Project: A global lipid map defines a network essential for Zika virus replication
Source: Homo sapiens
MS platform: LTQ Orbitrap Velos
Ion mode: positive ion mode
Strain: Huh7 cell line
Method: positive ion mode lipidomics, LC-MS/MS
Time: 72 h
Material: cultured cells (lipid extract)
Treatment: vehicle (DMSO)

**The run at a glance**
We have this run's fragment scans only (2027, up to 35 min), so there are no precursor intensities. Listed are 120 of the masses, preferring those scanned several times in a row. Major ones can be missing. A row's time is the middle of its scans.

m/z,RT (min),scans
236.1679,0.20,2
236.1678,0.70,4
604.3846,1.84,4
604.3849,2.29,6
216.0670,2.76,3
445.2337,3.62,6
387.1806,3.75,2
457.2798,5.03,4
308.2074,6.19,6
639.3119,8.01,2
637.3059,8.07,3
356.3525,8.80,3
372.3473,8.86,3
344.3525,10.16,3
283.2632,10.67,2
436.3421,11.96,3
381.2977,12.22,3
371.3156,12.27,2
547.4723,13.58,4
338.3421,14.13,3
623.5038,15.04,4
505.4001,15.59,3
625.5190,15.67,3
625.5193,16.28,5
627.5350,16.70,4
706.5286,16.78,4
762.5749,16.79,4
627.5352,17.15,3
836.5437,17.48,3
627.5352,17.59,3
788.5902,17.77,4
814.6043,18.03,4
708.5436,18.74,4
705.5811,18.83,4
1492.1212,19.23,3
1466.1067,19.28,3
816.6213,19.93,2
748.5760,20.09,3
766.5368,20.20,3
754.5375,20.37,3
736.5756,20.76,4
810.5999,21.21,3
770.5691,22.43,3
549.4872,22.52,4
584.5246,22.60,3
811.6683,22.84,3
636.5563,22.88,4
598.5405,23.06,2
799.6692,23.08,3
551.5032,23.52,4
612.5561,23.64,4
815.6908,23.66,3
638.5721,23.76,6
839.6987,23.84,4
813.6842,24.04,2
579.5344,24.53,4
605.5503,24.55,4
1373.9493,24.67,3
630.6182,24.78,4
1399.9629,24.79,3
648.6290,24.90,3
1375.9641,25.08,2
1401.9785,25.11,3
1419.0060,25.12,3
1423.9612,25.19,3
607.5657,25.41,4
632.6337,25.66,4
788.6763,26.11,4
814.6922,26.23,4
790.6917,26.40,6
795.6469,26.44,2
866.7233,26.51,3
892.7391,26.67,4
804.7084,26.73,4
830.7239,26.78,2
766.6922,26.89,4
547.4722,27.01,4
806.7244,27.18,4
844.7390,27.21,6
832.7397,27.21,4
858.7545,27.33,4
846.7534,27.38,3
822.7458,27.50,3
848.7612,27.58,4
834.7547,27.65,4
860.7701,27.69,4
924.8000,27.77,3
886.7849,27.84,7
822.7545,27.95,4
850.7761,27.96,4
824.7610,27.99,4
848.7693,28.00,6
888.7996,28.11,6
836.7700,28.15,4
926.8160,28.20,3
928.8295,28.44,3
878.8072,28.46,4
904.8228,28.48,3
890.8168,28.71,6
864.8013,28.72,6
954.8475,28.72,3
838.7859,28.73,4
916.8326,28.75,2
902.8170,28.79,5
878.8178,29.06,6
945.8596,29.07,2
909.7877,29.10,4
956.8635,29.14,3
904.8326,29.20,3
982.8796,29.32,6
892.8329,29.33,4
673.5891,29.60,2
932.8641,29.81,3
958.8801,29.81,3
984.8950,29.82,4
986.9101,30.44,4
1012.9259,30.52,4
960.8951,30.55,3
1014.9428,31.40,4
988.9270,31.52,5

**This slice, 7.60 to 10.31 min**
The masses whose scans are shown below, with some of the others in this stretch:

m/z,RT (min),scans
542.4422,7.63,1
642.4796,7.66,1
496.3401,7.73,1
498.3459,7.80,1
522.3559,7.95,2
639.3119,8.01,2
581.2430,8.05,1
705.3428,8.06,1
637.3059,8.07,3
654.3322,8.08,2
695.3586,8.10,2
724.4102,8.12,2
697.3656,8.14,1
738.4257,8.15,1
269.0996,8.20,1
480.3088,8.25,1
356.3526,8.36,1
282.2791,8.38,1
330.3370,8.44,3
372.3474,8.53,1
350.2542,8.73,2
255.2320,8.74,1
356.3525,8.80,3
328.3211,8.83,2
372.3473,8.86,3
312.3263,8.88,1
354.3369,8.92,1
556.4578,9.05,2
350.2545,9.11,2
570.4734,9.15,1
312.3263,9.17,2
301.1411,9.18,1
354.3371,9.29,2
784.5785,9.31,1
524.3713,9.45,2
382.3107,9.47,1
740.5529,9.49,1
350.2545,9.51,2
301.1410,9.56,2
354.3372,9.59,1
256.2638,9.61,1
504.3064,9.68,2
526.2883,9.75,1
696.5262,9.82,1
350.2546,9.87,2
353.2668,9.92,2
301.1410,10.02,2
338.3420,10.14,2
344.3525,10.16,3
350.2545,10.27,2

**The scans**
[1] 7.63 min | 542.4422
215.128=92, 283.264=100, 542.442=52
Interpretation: Tentative composition C31H60NO6+.
Assigned peaks: 542.442 C31H60NO6+ (precursor) | 283.264 C18H35O2+ | 215.128 C11H19O4+
Chance of each structure for C31H60NO6 [M]+: CCCCCCCCCCCCCCCC(=O)OCC[N+](C)(C)CCOC(=O)CCCCCCCC(=O)O (in silico) (0.15) | other (0.85)

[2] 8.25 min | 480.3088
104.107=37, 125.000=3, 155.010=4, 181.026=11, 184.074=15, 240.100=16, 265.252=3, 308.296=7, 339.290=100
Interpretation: Composition C23H47NO7P+; not identified further.
Assigned peaks: 339.290 C21H39O3+ | 308.296 C20H38NO+ | 240.100 C8H19NO5P+ | 184.074 C5H15NO4P+ | 181.026 C5H10O5P+ | 155.010 C3H8O5P+ | 104.107 C5H14NO+

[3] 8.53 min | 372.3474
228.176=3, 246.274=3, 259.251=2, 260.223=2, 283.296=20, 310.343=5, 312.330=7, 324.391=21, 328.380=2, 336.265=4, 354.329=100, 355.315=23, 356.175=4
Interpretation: Composition C22H46NO3+; not identified further. Some main peaks are unassigned, so the spectrum may be mixed.

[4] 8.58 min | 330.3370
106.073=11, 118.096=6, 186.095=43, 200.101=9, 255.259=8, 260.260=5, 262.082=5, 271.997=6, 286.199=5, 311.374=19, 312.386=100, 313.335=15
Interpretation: Tentative composition C20H44NO2+.

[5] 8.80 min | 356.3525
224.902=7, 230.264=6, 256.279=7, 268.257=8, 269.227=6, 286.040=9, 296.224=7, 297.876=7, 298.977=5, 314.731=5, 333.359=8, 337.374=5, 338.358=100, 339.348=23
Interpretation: Tentative composition C22H46NO2+.

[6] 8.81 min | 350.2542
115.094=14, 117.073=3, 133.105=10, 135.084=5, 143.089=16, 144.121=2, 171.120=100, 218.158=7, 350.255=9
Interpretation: Tentative formulas, best first: C18H40NOS2+, score 0.17.

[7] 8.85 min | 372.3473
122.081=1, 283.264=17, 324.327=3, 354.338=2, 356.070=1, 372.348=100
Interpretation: Tentatively N,N-bis(2-hydroxyethyl)octadec-9-en-1-amine oxide, CCCCCCCCC=CCCCCCCCC[N+]([O-])(CCO)CCO or a related isomer (C22H45NO3, [M+H]+).
Assigned peaks: 372.348 C22H46NO3+ (precursor) | 354.338 C22H44NO2+ | 324.327 C21H42NO+ | 283.264 C18H35O2+ | 122.081 C4H12NO3+

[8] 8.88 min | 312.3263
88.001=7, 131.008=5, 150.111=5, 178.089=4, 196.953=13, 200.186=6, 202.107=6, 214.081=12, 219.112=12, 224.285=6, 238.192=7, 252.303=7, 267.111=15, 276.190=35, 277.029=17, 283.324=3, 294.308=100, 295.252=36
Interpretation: Tentative composition C20H42NO+. Another ion of the same compound would help confirm this. Some main peaks are unassigned, so the spectrum may be mixed.

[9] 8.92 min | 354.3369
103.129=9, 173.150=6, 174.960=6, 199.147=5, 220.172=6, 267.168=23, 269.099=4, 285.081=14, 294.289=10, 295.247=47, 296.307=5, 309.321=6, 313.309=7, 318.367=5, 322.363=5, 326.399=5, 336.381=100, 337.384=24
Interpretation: Tentative composition C22H44NO2+. This scan alone may not settle the call.

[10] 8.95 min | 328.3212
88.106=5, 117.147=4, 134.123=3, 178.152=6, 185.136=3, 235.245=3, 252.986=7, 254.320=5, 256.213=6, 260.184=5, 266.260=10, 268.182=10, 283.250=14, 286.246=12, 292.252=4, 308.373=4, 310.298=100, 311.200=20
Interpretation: Tentative composition C20H42NO2+. Some main peaks are unassigned, so the spectrum may be mixed.

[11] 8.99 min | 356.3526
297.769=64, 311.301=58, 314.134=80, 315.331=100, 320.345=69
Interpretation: Composition C22H46NO2+; not identified further.

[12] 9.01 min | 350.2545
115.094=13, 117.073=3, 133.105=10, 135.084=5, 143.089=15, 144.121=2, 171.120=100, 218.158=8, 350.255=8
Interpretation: Tentative formulas, best first: C18H40NOS2+, score 0.20.

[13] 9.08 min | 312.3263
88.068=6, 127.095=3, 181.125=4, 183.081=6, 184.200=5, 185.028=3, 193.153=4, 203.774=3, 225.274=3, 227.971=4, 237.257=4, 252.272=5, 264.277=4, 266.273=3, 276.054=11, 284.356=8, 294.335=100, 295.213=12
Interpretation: Tentative composition C20H42NO+. This scan alone may not settle the call. Some main peaks are unassigned, so the spectrum may be mixed.

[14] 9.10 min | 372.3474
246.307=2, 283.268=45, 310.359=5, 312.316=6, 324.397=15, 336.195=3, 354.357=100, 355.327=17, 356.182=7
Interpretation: Tentative composition C22H46NO3+. Some main peaks are unassigned, so the spectrum may be mixed.

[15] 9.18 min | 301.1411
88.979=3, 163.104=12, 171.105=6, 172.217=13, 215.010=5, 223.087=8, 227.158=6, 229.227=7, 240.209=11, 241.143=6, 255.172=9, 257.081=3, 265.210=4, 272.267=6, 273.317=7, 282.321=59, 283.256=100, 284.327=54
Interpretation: Composition C16H22NaO4+; not identified further. This scan alone may not settle the call. Some main peaks are unassigned, so the spectrum may be mixed.

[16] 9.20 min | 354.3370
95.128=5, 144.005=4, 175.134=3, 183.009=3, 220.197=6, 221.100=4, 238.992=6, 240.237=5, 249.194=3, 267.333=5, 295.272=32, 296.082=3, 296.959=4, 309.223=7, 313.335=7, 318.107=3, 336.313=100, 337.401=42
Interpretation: Composition C22H44NO2+; not identified further. This scan alone may not settle the call.

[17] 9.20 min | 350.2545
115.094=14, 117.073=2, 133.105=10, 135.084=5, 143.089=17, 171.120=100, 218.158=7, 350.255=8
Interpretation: Tentative formulas, best first: C18H40NOS2+, score 0.21.

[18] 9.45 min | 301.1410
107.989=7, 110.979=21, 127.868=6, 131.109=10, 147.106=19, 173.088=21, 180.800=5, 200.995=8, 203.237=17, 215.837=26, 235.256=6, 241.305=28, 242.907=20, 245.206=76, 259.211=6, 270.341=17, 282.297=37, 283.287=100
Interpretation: Composition C16H22NaO4+; not identified further. Another ion of the same compound would help confirm this. Some main peaks are unassigned, so the spectrum may be mixed.

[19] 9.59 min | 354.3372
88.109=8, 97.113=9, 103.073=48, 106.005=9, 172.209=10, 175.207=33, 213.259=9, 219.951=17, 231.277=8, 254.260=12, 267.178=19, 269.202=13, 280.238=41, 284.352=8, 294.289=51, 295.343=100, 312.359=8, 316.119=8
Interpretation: Tentative composition C22H44NO2+. This scan alone may not settle the call.

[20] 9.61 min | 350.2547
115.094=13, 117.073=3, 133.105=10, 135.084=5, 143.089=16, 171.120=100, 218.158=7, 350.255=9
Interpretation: Tentative formulas, best first: C18H40NOS2+, score 0.17.

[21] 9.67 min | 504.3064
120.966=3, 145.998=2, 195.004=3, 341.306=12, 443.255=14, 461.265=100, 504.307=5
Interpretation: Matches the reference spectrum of LPE 18:0: C23H48NO7P, ion [M+Na]+.
Assigned peaks: 504.307 C23H48NNaO7P+ (precursor) | 461.265 C21H43NaO7P+ | 443.255 C21H41NaO6P+ | 341.306 C21H41O3+ | 195.004 C3H9NaO6P+ | 145.998 C2H6NNaO3P+

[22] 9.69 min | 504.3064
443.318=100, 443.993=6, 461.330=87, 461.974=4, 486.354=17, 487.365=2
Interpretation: Composition C23H48NNaO7P+; not identified further. This scan alone may not settle the call.

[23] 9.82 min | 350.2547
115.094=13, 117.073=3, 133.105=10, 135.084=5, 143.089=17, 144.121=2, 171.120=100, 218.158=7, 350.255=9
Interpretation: Tentative formulas, best first: C18H40NOS2+, score 0.21.

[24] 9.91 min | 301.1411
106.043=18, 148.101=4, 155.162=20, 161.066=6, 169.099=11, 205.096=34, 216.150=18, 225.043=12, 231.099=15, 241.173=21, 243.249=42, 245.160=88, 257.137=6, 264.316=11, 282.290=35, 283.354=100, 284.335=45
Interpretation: Composition C16H22NaO4+; not identified further. Another ion of the same compound would help confirm this. Some main peaks are unassigned, so the spectrum may be mixed.

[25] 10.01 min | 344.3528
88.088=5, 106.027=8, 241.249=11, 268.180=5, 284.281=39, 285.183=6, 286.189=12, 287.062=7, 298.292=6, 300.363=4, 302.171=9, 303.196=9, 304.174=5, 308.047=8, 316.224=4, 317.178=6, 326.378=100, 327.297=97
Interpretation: Tentative composition C21H46NO2+.

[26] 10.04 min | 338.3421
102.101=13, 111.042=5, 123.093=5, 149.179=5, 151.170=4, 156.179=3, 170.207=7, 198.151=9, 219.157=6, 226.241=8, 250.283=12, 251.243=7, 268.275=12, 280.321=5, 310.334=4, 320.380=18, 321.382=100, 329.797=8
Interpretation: Tentative composition C22H44NO+. This scan alone may not settle the call. Some main peaks are unassigned, so the spectrum may be mixed.

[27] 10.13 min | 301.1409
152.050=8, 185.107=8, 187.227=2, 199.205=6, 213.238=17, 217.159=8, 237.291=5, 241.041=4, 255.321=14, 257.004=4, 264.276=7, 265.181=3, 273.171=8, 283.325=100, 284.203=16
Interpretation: Tentative composition C16H22NaO4+. Another ion of the same compound would help confirm this.

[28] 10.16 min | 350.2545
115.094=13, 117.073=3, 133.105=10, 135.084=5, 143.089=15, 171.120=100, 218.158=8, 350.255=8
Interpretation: Tentative formulas, best first: C18H40NOS2+, score 0.12.

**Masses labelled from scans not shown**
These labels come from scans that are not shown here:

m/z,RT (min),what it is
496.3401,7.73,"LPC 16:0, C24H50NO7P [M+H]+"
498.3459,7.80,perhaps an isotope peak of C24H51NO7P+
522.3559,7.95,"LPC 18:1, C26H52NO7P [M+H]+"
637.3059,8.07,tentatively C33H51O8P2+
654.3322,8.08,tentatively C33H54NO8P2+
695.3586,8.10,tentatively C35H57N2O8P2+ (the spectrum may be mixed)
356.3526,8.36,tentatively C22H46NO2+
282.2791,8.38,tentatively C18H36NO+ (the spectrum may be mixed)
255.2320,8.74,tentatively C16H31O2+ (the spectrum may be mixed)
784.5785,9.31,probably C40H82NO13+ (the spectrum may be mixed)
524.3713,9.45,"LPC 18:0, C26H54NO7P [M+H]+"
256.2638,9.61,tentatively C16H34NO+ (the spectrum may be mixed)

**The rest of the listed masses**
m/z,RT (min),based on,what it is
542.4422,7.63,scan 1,tentatively C31H60NO6+
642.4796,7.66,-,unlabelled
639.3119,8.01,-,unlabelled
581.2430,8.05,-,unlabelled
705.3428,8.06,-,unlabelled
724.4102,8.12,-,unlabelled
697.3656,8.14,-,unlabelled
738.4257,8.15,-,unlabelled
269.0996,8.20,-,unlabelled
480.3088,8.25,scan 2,C23H47NO7P+
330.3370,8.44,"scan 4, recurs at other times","tentatively C20H44NO2+ (perhaps background, or a peak's tail)"
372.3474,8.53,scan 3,probably C22H46NO3+ (the spectrum may be mixed)
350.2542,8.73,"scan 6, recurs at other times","unlabelled (perhaps background, or a peak's tail)"
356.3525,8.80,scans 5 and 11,tentatively C22H46NO2+
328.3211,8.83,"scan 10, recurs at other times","tentatively C20H42NO2+ (the spectrum may be mixed) (perhaps background, or a peak's tail)"
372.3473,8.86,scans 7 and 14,"tentatively N,N-bis(2-hydroxyethyl)octadec-9-en-1-amine oxide or an isomer, C22H45NO3 [M+H]+, usually a lab contaminant"
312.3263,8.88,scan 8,tentatively C20H42NO+ (the spectrum may be mixed)
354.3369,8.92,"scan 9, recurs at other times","tentatively C22H44NO2+ (perhaps background, or a peak's tail)"
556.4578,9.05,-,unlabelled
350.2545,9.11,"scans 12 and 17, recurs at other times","unlabelled (perhaps background, or a peak's tail)"
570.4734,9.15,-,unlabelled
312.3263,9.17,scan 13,tentatively C20H42NO+ (the spectrum may be mixed)
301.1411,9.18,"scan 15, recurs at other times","probably C16H22NaO4+ (the spectrum may be mixed) (perhaps background, or a peak's tail)"
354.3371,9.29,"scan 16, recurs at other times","probably C22H44NO2+ (perhaps background, or a peak's tail)"
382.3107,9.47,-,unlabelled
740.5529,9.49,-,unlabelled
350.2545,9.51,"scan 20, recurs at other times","unlabelled (perhaps background, or a peak's tail)"
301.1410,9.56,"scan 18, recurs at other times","probably C16H22NaO4+ (the spectrum may be mixed) (perhaps background, or a peak's tail)"
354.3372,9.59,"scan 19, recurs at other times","tentatively C22H44NO2+ (perhaps background, or a peak's tail)"
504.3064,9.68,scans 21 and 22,"putatively LPE 18:0, C23H48NO7P [M+Na]+"
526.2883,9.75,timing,probably [M+2Na-H]+ of the molecule that gives 504.3064 (putatively LPE 18:0)
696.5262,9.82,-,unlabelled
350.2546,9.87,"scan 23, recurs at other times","unlabelled (perhaps background, or a peak's tail)"
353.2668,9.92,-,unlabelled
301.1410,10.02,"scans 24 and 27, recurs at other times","probably C16H22NaO4+ (the spectrum may be mixed) (perhaps background, or a peak's tail)"
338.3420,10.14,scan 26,tentatively C22H44NO+ (the spectrum may be mixed)
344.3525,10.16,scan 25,tentatively C21H46NO2+
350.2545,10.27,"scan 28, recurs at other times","unlabelled (perhaps background, or a peak's tail)"

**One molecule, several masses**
- At 9.68 min, 2 masses probably come from one molecule, putatively LPE 18:0 (C23H48NO7P): 504.3064 [M+Na]+ and 526.2883 [M+2Na-H]+.